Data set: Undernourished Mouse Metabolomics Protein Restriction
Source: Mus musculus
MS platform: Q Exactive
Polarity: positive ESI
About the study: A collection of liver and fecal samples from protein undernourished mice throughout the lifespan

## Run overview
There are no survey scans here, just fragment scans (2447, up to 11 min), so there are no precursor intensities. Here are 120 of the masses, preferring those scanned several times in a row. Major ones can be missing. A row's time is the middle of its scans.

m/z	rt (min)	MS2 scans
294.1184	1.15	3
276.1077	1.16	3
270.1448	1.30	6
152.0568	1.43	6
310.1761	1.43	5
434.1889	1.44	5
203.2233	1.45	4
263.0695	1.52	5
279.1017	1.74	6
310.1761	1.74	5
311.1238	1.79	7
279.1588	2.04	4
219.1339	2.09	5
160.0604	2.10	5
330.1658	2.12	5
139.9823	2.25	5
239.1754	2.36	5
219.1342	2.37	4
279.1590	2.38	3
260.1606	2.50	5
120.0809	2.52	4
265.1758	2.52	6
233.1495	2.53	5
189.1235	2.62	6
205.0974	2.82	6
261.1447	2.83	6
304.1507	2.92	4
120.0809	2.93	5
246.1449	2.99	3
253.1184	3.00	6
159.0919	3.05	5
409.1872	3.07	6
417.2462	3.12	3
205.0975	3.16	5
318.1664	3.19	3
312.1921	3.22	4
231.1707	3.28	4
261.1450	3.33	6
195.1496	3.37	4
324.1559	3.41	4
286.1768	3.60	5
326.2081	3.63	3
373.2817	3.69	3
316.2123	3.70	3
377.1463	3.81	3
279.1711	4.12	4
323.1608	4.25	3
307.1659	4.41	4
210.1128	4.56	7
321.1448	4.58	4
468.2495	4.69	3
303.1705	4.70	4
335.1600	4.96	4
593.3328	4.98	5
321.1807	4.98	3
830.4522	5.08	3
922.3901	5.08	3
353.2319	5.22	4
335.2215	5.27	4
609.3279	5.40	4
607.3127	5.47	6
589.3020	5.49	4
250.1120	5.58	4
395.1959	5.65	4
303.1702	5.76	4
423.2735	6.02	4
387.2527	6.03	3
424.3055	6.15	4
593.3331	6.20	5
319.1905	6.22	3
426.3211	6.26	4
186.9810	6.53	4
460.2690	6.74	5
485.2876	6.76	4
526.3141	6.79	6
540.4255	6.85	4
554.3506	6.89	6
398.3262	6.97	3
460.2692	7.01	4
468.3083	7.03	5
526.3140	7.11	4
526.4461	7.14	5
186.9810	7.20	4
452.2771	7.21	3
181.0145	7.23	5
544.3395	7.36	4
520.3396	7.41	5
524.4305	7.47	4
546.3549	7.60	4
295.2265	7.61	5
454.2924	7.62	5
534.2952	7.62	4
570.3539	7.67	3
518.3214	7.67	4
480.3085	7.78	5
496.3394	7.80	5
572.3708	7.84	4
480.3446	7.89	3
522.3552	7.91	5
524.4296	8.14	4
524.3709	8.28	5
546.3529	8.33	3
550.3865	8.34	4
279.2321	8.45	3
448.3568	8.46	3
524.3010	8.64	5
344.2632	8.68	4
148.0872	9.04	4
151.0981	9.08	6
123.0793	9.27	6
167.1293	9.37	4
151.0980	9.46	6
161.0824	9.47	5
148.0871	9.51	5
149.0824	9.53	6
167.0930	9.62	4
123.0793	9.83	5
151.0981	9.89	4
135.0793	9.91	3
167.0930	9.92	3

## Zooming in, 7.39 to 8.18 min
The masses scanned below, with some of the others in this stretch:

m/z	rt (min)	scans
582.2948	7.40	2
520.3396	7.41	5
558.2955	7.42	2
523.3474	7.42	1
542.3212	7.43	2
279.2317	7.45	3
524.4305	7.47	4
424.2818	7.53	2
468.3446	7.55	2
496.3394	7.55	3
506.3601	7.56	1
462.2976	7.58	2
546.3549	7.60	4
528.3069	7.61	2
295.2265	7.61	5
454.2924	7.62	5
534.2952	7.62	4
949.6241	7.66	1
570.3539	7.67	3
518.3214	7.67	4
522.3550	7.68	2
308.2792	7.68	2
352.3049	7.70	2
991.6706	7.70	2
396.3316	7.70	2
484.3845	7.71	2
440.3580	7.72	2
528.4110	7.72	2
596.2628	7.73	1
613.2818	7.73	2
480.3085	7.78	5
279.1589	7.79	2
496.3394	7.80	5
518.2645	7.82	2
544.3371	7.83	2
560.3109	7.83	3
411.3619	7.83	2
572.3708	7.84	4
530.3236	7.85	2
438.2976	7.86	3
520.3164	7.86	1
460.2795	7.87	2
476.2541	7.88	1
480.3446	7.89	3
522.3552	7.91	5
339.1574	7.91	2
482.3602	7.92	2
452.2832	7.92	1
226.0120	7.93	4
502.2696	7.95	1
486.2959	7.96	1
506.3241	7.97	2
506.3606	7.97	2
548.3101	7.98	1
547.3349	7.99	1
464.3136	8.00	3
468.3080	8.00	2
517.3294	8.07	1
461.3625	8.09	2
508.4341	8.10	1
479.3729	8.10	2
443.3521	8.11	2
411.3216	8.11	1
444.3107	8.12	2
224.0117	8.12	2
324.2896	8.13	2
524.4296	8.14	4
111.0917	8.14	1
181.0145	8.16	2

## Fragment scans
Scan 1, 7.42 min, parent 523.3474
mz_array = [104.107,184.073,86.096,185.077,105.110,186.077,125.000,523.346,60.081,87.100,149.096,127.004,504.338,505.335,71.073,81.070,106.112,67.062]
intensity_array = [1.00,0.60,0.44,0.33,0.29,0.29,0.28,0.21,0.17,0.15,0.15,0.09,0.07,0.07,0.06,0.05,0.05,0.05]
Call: Small ions: 149.096 C10H13O+, 104.107 C5H14NO+, 86.096 C5H12N+, 81.070 C6H9+, 60.081 C3H10N+.

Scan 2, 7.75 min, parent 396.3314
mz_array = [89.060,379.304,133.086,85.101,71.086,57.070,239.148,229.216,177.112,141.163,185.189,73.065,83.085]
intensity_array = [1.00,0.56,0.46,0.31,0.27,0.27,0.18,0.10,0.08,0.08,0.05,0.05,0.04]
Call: [M+NH4]+ of C20H42O6; a weak lead is 2-[2-[2-[2-(2-decoxyethoxy)ethoxy]ethoxy]ethoxy]ethanol, CCCCCCCCCCOCCOCCOCCOCCOCCO or something close to it. Estimated probability 0.52.
Peaks:
57.070 C4H9+
71.086 C5H11+
73.065 C4H9O+
83.085 C6H11+
85.101 C6H13+
89.060 C4H9O2+
133.086 C6H13O3+
141.163 C10H21+
177.112 C8H17O4+
239.148 C10H23O6+
379.304 C20H43O6+ (loss of NH3)

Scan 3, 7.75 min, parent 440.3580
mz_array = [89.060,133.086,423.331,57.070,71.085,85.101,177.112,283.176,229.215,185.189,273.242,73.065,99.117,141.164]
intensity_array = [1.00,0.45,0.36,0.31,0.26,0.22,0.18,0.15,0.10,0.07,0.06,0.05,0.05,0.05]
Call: [M+NH4]+ of C22H46O7; a weak lead is CCCCCCCCCCOCCOCCOCCOCCOCCOCCO or something close to it. Estimated probability 0.64. Likely class: Organooxygen compounds.
Peaks:
57.070 C4H9+
71.085 C5H11+
73.065 C4H9O+
85.101 C6H13+
89.060 C4H9O2+
99.117 C7H15+
133.086 C6H13O3+
141.164 C10H21+
177.112 C8H17O4+
185.189 C12H25O+
229.215 C14H29O2+
283.176 C12H27O7+
423.331 C22H47O7+ (loss of NH3)

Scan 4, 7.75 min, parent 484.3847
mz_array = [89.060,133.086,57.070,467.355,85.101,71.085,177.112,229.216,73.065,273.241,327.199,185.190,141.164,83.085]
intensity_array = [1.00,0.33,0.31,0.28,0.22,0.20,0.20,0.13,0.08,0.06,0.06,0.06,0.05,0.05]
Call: [M+NH4]+ of C24H50O8; a weak lead is CCCCCCCCCCOCCOCCOCCOCCOCCOCCOCCO or something close to it. Estimated probability 0.67. Likely class: Organooxygen compounds.
Peaks:
57.070 C4H9+
71.085 C5H11+
73.065 C4H9O+
83.085 C6H11+
85.101 C6H13+
89.060 C4H9O2+
133.086 C6H13O3+
141.164 C10H21+
177.112 C8H17O4+
185.190 C12H25O+
229.216 C14H29O2+
467.355 C24H51O8+ (loss of NH3)

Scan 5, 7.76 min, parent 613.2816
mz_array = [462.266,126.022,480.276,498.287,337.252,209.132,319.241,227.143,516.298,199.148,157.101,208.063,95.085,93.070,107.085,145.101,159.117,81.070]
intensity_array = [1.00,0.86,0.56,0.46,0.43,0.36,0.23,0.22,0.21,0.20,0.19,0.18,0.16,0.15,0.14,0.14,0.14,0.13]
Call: [M+NH4]+ of C26H45NO10S2; a weak lead is 3-Sulfocholyltaurine, CC(CCC(=O)NCCS(=O)(=O)O)C1CCC2C3C(O)CC4CC(OS(=O)(=O)O)CCC4(C)C3CC(O)C12C or something close to it. Estimated probability 0.52.
Peaks:
81.070 C6H9+
93.070 C7H9+
95.085 C7H11+
107.085 C8H11+
126.022 C2H8NO3S+
145.101 C11H13+
157.101 C12H13+
159.117 C12H15+
199.148 C15H19+
208.063 C7H14NO4S+
227.143 C16H19O+
516.298 C26H46NO7S+ (loss of H3NO3S)
Candidates for C26H45NO10S2 [M+NH4]+, with the chance of each:
0.26 3-Sulfocholyltaurine, CC(CCC(=O)NCCS(=O)(=O)O)C1CCC2C3C(O)CC4CC(OS(=O)(=O)O)CCC4(C)C3CC(O)C12C
0.16 CC(CCC(=O)NCCS(=O)(=O)O)C1CCC2C3C(OS(=O)(=O)O)CC4CC(O)CCC4(C)C3CC(O)C12C
0.58 none of these

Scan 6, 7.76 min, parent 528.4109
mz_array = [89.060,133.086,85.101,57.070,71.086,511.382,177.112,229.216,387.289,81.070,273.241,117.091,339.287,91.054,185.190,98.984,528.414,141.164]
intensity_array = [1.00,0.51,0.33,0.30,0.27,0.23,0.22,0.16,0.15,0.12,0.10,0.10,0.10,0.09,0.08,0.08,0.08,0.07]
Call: [M+NH4]+ of C26H54O9; a weak lead is CCCCCCCCCCOCCOCCOCCOCCOCCOCCOCCOCCO or something close to it. Estimated probability 0.69. Likely class: Organooxygen compounds.
Peaks:
57.070 C4H9+
71.086 C5H11+
81.070 C6H9+
85.101 C6H13+
89.060 C4H9O2+
91.054 C7H7+
117.091 C6H13O2+
133.086 C6H13O3+
141.164 C10H21+
177.112 C8H17O4+
185.190 C12H25O+
229.216 C14H29O2+
273.241 C16H33O3+
511.382 C26H55O9+ (loss of NH3)
528.414 C26H58NO9+ precursor

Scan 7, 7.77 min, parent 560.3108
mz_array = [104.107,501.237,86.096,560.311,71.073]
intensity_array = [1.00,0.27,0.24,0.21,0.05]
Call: Likely the lipid LPC 18:1 (C26H52NO7P, [M+K]+). Estimated probability 0.89.
Peaks:
86.096 C5H12N+
104.107 C5H14NO+
501.237 C23H43KO7P+ (loss of C3H9N)
560.311 C26H52KNO7P+ precursor

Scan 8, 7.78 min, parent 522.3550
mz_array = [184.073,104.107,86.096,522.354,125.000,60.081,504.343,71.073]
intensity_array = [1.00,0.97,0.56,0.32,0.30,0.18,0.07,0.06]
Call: Appears at about the same time as scan 7, and the two masses fit one molecule, C26H52NO7P, as [M+K]+ there and [M+H]+ here. Lipid: LPC 18:1 (C26H52NO7P, [M+H]+).
Peaks:
60.081 C3H10N+
86.096 C5H12N+
104.107 C5H14NO+
125.000 C2H6O4P+
184.073 C5H15NO4P+
504.343 C26H51NO6P+ (loss of H2O)
522.354 C26H53NO7P+ precursor

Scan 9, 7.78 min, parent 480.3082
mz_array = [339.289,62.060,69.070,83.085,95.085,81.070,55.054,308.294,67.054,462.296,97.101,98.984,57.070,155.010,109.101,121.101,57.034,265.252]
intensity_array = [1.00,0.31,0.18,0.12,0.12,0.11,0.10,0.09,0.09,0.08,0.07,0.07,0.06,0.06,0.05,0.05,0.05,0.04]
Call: Level 3: LPE 18:1 | C23H46NO7P | [M+H]+.
Peaks:
55.054 C4H7+
57.034 C3H5O+
57.070 C4H9+
62.060 C2H8NO+
67.054 C5H7+
69.070 C5H9+
81.070 C6H9+
83.085 C6H11+
95.085 C7H11+
97.101 C7H13+
98.984 H4O4P+
109.101 C8H13+
121.101 C9H13+
155.010 C3H8O5P+
265.252 C18H33O+
308.294 C20H38NO+
339.289 C21H39O3+
462.296 C23H45NO6P+ (loss of H2O)

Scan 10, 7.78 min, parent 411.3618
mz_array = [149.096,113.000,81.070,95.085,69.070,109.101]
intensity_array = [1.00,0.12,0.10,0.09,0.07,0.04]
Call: C29H47O+; most likely C29H46O as [M+H]+. No structure assigned. Estimated probability 0.82. Likely class: Prenol lipids.
Peaks:
69.070 C5H9+
81.070 C6H9+
95.085 C7H11+
109.101 C8H13+
149.096 C10H13O+
Candidates for C29H46O [M+H]+, with the chance of each:
0.13 CC(C)=CCCC(C)CCCC(C)=CCCC1(C)CCc2cc(C)c(C)c(C)c2O1
0.07 CC(C)=CCCC(C)=CCCC(C)CCCC1(C)CCc2c(C)cc(C)c(C)c2O1 (in silico)
0.80 none of these

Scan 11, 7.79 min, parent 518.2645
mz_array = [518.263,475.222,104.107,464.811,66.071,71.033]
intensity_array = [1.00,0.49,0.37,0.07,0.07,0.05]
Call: Appears at about the same time as scan 9, and together they fit one molecule, C23H46NO7P, as [M+H]+ there and [M+K]+ here. Likely the lipid LPE 18:1 (C23H46NO7P, [M+K]+). This ion alone may not settle the call. Estimated probability 0.89.
Peaks:
104.107 C5H14NO+
475.222 C21H41KO7P+ (loss of C2H5N)
518.263 C23H46KNO7P+ precursor

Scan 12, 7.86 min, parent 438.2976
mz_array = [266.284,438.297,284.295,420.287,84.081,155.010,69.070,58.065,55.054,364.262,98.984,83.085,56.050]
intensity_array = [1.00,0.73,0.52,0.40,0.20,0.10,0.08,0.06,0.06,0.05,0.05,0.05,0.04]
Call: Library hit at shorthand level: LPE O-16:1 | C21H44NO6P | [M+H]+. The chain is known only by its carbons and double bonds.
Peaks:
83.085 C6H11+
84.081 C5H10N+
98.984 H4O4P+
155.010 C3H8O5P+
266.284 C18H36N+
284.295 C18H38NO+
364.262 C18H39NO4P+ (loss of C3H6O2)
420.287 C21H43NO5P+ (loss of H2O)
438.297 C21H45NO6P+ precursor

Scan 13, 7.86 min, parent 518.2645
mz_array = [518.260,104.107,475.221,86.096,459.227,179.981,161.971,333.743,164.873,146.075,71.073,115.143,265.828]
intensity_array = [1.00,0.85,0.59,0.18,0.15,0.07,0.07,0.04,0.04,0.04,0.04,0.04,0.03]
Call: Comes out with scan 9, and together they fit one molecule, C23H46NO7P, as [M+H]+ there and [M+K]+ here. From this scan alone: Candidate ion formulas, none certain: C23H46KNO7P+ 0.27. Small ions: 104.107 C5H14NO+, 86.096 C5H12N+.

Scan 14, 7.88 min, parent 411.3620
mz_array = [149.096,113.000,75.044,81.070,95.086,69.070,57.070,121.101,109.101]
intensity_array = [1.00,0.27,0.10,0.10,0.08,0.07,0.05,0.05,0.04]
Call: C29H47O+; most likely C29H46O as [M+H]+. No structure assigned. Estimated probability 0.81. Likely class: Prenol lipids.
Peaks:
57.070 C4H9+
69.070 C5H9+
81.070 C6H9+
95.086 C7H11+
109.101 C8H13+
121.101 C9H13+
149.096 C10H13O+
Candidates for C29H46O [M+H]+, with the chance of each:
0.13 CC(C)=CCCC(C)CCCC(C)=CCCC1(C)CCc2cc(C)c(C)c(C)c2O1
0.07 CC(C)=CCCC(C)=CCCC(C)CCCC1(C)CCc2c(C)cc(C)c(C)c2O1 (in silico)
0.80 none of these

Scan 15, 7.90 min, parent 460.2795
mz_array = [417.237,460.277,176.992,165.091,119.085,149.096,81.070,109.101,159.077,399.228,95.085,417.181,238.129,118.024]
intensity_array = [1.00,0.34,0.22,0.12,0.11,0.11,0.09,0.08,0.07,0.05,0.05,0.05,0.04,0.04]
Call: Elutes with scan 12, and the two masses fit one molecule, C21H44NO6P, as [M+H]+ there and [M+Na]+ here. That would make the ion C21H44NNaO6P+.
Peaks:
81.070 C6H9+
95.085 C7H11+
109.101 C8H13+
119.085 C9H11+
149.096 C10H13O+
165.091 C10H13O2+
176.992 C3H7NaO5P+
399.228 C19H37NaO5P+ (loss of C2H7NO)
417.237 C19H39NaO6P+ (loss of C2H5N)
460.277 C21H44NNaO6P+ precursor

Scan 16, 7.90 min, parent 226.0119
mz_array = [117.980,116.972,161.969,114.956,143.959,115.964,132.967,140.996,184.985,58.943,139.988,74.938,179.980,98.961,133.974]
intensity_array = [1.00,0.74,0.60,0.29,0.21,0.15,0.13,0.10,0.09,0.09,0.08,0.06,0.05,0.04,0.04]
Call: Reads as inorganic or metal-containing ion. Estimated probability 0.80.

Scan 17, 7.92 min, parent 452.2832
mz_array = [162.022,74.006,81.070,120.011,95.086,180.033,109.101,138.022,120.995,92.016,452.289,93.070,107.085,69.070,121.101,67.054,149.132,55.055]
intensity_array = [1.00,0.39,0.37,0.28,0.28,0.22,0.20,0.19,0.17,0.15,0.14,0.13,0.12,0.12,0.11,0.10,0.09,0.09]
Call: Tentatively CC(=O)NC(CS(=O)CC=C(C)CCC=C(C)CCC=C(C)CCC=C(C)C)C(=O)O (C25H41NO4S, [M+H]+). Estimated probability 0.53.
Peaks:
55.055 C4H7+
67.054 C5H7+
69.070 C5H9+
74.006 C2H4NS+
81.070 C6H9+
92.016 C2H6NOS+
93.070 C7H9+
95.086 C7H11+
107.085 C8H11+
109.101 C8H13+
120.011 C3H6NO2S+
120.995 C3H5O3S+
121.101 C9H13+
138.022 C3H8NO3S+
149.132 C11H17+
162.022 C5H8NO3S+
180.033 C5H10NO4S+
Candidates for C25H41NO4S [M+H]+, with the chance of each:
0.53 CC(=O)NC(CS(=O)CC=C(C)CCC=C(C)CCC=C(C)CCC=C(C)C)C(=O)O
0.47 none of these

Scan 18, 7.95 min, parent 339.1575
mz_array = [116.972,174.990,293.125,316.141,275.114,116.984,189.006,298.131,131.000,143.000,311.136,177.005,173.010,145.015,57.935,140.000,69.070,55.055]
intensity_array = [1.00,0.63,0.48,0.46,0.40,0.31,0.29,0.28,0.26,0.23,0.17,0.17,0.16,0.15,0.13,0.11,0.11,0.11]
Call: Small ions: 69.070 C5H9+, 55.055 C4H7+.

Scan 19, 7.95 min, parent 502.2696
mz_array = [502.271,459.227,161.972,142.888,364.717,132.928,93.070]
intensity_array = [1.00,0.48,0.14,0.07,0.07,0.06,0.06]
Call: C23H46KNO6P+; most likely C23H46NO6P as [M+K]+. No structure assigned. Estimated probability 0.89. Likely class: Glycerophospholipids. This ion alone may not settle the call.
Peaks:
93.070 C7H9+
161.972 C2H6KNO3P+
459.227 C21H41KO6P+ (loss of C2H5N)
502.271 C23H46KNO6P+ precursor

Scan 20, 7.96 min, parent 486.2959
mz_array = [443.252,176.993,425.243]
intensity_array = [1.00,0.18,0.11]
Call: Comes out with scan 19, and the two masses fit one molecule, C23H46NO6P, as [M+K]+ there and [M+Na]+ here. Likely the lipid LPE O-18:2 (C23H46NO6P, [M+Na]+). Estimated probability 0.88.
Peaks:
176.993 C3H7NaO5P+
425.243 C21H39NaO5P+ (loss of C2H7NO)
443.252 C21H41NaO6P+ (loss of C2H5N)

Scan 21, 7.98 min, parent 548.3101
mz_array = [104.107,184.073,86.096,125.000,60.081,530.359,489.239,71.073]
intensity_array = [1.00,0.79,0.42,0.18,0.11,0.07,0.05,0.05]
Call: Small ions: 104.107 C5H14NO+, 86.096 C5H12N+, 60.081 C3H10N+.

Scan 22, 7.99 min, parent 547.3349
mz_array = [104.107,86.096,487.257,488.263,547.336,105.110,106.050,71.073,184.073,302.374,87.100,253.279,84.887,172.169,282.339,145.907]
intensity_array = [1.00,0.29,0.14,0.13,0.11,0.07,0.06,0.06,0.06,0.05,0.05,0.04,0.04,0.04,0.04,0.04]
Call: Candidate ion formulas, none certain: C28H48N2NaO7+ 0.14. Neutral losses: C3H9N to 488.263. Small ions: 106.050 C3H8NO3+, 104.107 C5H14NO+, 86.096 C5H12N+.

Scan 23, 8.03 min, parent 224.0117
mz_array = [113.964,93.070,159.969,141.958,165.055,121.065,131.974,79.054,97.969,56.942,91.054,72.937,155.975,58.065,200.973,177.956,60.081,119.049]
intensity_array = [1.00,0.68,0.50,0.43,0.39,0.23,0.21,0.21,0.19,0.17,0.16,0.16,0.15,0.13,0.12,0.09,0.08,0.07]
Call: Reads as inorganic or metal-containing ion. Estimated probability 0.80.

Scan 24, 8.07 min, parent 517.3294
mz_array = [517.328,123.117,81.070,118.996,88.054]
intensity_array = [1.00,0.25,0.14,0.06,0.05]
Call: [M+K]+ of C29H50O5; a weak lead is Cc1c(C)c2c(c(C)c1O)CCC(C)(CCCC(C)CCCC(C)(O)CCC(O)C(C)(C)O)O2 or something close to it. Estimated probability 0.50. Likely class: Prenol lipids. This ion alone may not settle the call.
Peaks:
81.070 C6H9+
123.117 C9H15+
517.328 C29H50KO5+ precursor

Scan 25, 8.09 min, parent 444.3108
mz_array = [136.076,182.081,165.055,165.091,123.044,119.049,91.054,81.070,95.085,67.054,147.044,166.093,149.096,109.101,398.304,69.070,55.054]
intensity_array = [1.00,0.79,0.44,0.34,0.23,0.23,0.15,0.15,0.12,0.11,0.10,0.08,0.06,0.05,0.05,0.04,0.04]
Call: Tentatively the lipid FA 18:2 amide of tyrosine (C27H41NO4, [M+H]+). Estimated probability 0.58.
Peaks:
55.054 C4H7+
67.054 C5H7+
69.070 C5H9+
81.070 C6H9+
91.054 C7H7+
95.085 C7H11+
109.101 C8H13+
119.049 C8H7O+
123.044 C7H7O2+
136.076 C8H10NO+
147.044 C9H7O2+
149.096 C10H13O+
165.055 C9H9O3+
165.091 C10H13O2+
182.081 C9H12NO3+
398.304 C26H40NO2+ (loss of CH2O2)

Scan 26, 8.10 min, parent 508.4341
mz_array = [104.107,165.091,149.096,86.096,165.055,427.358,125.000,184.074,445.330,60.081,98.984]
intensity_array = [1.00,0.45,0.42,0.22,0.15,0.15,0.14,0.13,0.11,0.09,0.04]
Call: Tentative composition C31H58NO4+. This scan alone may not settle the call. Estimated probability 0.73.
Peaks:
149.096 C10H13O+
165.055 C9H9O3+
165.091 C10H13O2+
427.358 C29H47O2+

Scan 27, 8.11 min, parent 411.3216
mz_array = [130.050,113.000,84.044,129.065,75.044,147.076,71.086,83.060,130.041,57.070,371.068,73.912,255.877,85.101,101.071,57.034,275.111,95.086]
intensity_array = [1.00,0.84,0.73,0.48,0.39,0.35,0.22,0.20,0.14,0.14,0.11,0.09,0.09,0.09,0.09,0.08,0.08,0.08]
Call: Tentatively the lipid FA 18:1 amide of glutamine (C23H42N2O4, [M+H]+). Estimated probability 0.52.
Peaks:
57.034 C3H5O+
57.070 C4H9+
71.086 C5H11+
75.044 C3H7O2+
83.060 C4H7N2+
84.044 C4H6NO+
85.101 C6H13+
95.086 C7H11+
101.071 C4H9N2O+
129.065 C5H9N2O2+
130.041 C9H6O+•
130.050 C5H8NO3+
147.076 C5H11N2O3+

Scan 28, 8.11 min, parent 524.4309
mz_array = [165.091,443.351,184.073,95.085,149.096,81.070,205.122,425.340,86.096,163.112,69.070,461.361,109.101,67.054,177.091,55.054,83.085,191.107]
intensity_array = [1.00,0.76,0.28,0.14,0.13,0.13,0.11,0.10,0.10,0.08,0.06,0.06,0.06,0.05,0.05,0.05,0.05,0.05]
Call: C31H58NO5+; most likely C31H54O5 as [M+NH4]+. No structure assigned. Estimated probability 0.86. Likely class: Prenol lipids.
Peaks:
55.054 C4H7+
67.054 C5H7+
69.070 C5H9+
81.070 C6H9+
83.085 C6H11+
95.085 C7H11+
109.101 C8H13+
149.096 C10H13O+
163.112 C11H15O+
165.091 C10H13O2+
177.091 C11H13O2+
191.107 C12H15O2+
205.122 C13H17O2+
425.340 C29H45O2+
443.351 C29H47O3+
461.361 C29H49O4+

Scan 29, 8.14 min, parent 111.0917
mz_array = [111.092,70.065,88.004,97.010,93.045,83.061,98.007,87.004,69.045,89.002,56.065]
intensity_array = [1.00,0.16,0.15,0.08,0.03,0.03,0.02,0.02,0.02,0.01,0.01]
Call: The ion is C6H11N2+.

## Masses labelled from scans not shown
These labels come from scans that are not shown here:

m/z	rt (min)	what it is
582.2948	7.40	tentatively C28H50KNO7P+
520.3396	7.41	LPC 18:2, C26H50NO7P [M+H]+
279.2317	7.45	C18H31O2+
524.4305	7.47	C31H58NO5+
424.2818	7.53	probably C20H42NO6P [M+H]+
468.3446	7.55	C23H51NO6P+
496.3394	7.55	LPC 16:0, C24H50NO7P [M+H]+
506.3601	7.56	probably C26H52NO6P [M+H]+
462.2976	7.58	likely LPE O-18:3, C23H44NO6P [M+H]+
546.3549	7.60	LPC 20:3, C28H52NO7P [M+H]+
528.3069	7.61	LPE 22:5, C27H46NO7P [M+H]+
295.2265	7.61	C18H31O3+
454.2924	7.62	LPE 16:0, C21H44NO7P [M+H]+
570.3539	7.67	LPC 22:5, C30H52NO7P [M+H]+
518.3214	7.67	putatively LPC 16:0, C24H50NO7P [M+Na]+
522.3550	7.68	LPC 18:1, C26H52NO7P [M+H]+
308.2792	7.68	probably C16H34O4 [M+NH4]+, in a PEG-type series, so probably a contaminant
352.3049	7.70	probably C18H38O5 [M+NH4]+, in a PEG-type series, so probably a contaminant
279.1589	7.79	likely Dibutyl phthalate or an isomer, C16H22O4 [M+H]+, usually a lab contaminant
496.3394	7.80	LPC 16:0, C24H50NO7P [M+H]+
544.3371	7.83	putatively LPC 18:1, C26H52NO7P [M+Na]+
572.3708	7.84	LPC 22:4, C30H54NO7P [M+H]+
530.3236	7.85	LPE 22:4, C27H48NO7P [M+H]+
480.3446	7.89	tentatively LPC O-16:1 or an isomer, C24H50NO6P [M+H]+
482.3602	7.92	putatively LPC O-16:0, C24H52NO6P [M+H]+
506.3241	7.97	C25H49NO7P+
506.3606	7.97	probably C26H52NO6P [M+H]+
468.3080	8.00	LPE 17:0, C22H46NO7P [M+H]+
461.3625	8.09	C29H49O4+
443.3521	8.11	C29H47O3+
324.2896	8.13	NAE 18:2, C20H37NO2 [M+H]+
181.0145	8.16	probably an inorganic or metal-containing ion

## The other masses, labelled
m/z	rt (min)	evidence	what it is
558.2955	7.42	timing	probably [M+K]+ of the molecule that gives 520.3396 (LPC 18:2)
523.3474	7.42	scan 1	unassigned
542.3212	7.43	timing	probably [M+Na]+ of the molecule that gives 520.3396 (LPC 18:2)
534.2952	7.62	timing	probably [M+K]+ of the molecule that gives 496.3394 (LPC 16:0)
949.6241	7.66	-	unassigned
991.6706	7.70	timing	probably [2M+H]+ of the molecule that gives 518.3214 (putatively LPC 16:0)
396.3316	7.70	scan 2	tentatively 2-[2-[2-[2-(2-decoxyethoxy)ethoxy]ethoxy]ethoxy]ethanol or an isomer, C20H42O6 [M+NH4]+, usually a lab contaminant
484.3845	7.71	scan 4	tentatively CCCCCCCCCCOCCOCCOCCOCCOCCOCCOCCO or an isomer, C24H50O8 [M+NH4]+, usually a lab contaminant
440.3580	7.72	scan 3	tentatively CCCCCCCCCCOCCOCCOCCOCCOCCOCCO or an isomer, C22H46O7 [M+NH4]+, usually a lab contaminant
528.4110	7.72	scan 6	tentatively CCCCCCCCCCOCCOCCOCCOCCOCCOCCOCCOCCO or an isomer, C26H54O9 [M+NH4]+, usually a lab contaminant
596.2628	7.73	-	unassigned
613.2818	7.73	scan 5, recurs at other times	tentatively 3-Sulfocholyltaurine or an isomer, C26H45NO10S2 [M+NH4]+ (perhaps background, or a peak's tail)
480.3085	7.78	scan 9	LPE 18:1, C23H46NO7P [M+H]+
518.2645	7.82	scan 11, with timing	probably [M+K]+ of the molecule that gives 480.3085 (LPE 18:1)
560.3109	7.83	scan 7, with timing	probably [M+K]+ of the molecule that gives 522.3552 (LPC 18:1)
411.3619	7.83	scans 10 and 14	probably C29H46O [M+H]+
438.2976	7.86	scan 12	putatively LPE O-16:1, C21H44NO6P [M+H]+
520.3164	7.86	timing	probably [M+K]+ of the molecule that gives 482.3602 (putatively LPC O-16:0)
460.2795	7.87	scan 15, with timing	probably [M+Na]+ of the molecule that gives 438.2976 (putatively LPE O-16:1)
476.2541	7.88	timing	probably [M+K]+ of the molecule that gives 438.2976 (putatively LPE O-16:1)
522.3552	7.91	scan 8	LPC 18:1, C26H52NO7P [M+H]+
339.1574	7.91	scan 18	unassigned
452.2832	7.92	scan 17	tentatively CC(=O)NC(CS(=O)CC=C(C)CCC=C(C)CCC=C(C)CCC=C(C)C)C(=O)O, C25H41NO4S [M+H]+
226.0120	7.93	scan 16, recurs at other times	probably an inorganic or metal-containing ion (perhaps background, or a peak's tail)
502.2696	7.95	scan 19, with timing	probably [M+K]+ of the molecule that gives 486.2959 (likely LPE O-18:2)
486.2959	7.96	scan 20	likely LPE O-18:2, C23H46NO6P [M+Na]+
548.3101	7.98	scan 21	unassigned
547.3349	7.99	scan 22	unassigned
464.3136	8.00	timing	probably [M+H]+ of the molecule that gives 486.2959 (likely LPE O-18:2)
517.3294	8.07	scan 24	tentatively Cc1c(C)c2c(c(C)c1O)CCC(C)(CCCC(C)CCCC(C)(O)CCC(O)C(C)(C)O)O2 or an isomer, C29H50O5 [M+K]+
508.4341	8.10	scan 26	tentatively C31H58NO4+
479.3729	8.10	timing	probably [M+H]+ of the molecule that gives 517.3294 (C29H50O5)
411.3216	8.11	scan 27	tentatively FA 18:1 amide of glutamine, C23H42N2O4 [M+H]+
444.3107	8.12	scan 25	tentatively FA 18:2 amide of tyrosine, C27H41NO4 [M+H]+
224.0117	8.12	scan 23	probably an inorganic or metal-containing ion
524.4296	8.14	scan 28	probably C31H54O5 [M+NH4]+
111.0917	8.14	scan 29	probably C6H11N2+

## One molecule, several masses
- At 7.41 min, 3 masses probably come from one molecule, LPC 18:2 (C26H50NO7P): 520.3396 [M+H]+, 542.3212 [M+Na]+ and 558.2955 [M+K]+.
- At 7.55 min, 2 masses probably come from one molecule, LPC 16:0 (C24H50NO7P): 496.3394 [M+H]+ and 534.2952 [M+K]+.
- At 7.67 min, 2 masses probably come from one molecule, putatively LPC 16:0 (C24H50NO7P): 518.3214 [M+Na]+ and 991.6706 [2M+H]+.
- At 7.78 min, 2 masses probably come from one molecule, LPE 18:1 (C23H46NO7P): 480.3085 [M+H]+ and 518.2645 [M+K]+.
- At 7.86 min, 3 masses probably come from one molecule, putatively LPE O-16:1 (C21H44NO6P): 438.2976 [M+H]+, 460.2795 [M+Na]+ and 476.2541 [M+K]+.
- At 7.91 min, 2 masses probably come from one molecule, LPC 18:1 (C26H52NO7P): 522.3552 [M+H]+ and 560.3109 [M+K]+.
- At 7.92 min, 2 masses probably come from one molecule, putatively LPC O-16:0 (C24H52NO6P): 482.3602 [M+H]+ and 520.3164 [M+K]+.
- At 7.96 min, 3 masses probably come from one molecule, likely LPE O-18:2 (C23H46NO6P): 486.2959 [M+Na]+, 464.3136 [M+H]+ and 502.2696 [M+K]+.
- At 8.07 min, 2 masses probably come from one molecule, tentatively Cc1c(C)c2c(c(C)c1O)CCC(C)(CCCC(C)CCCC(C)(O)CCC(O)C(C)(C)O)O2 or an isomer (C29H50O5): 517.3294 [M+K]+ and 479.3729 [M+H]+.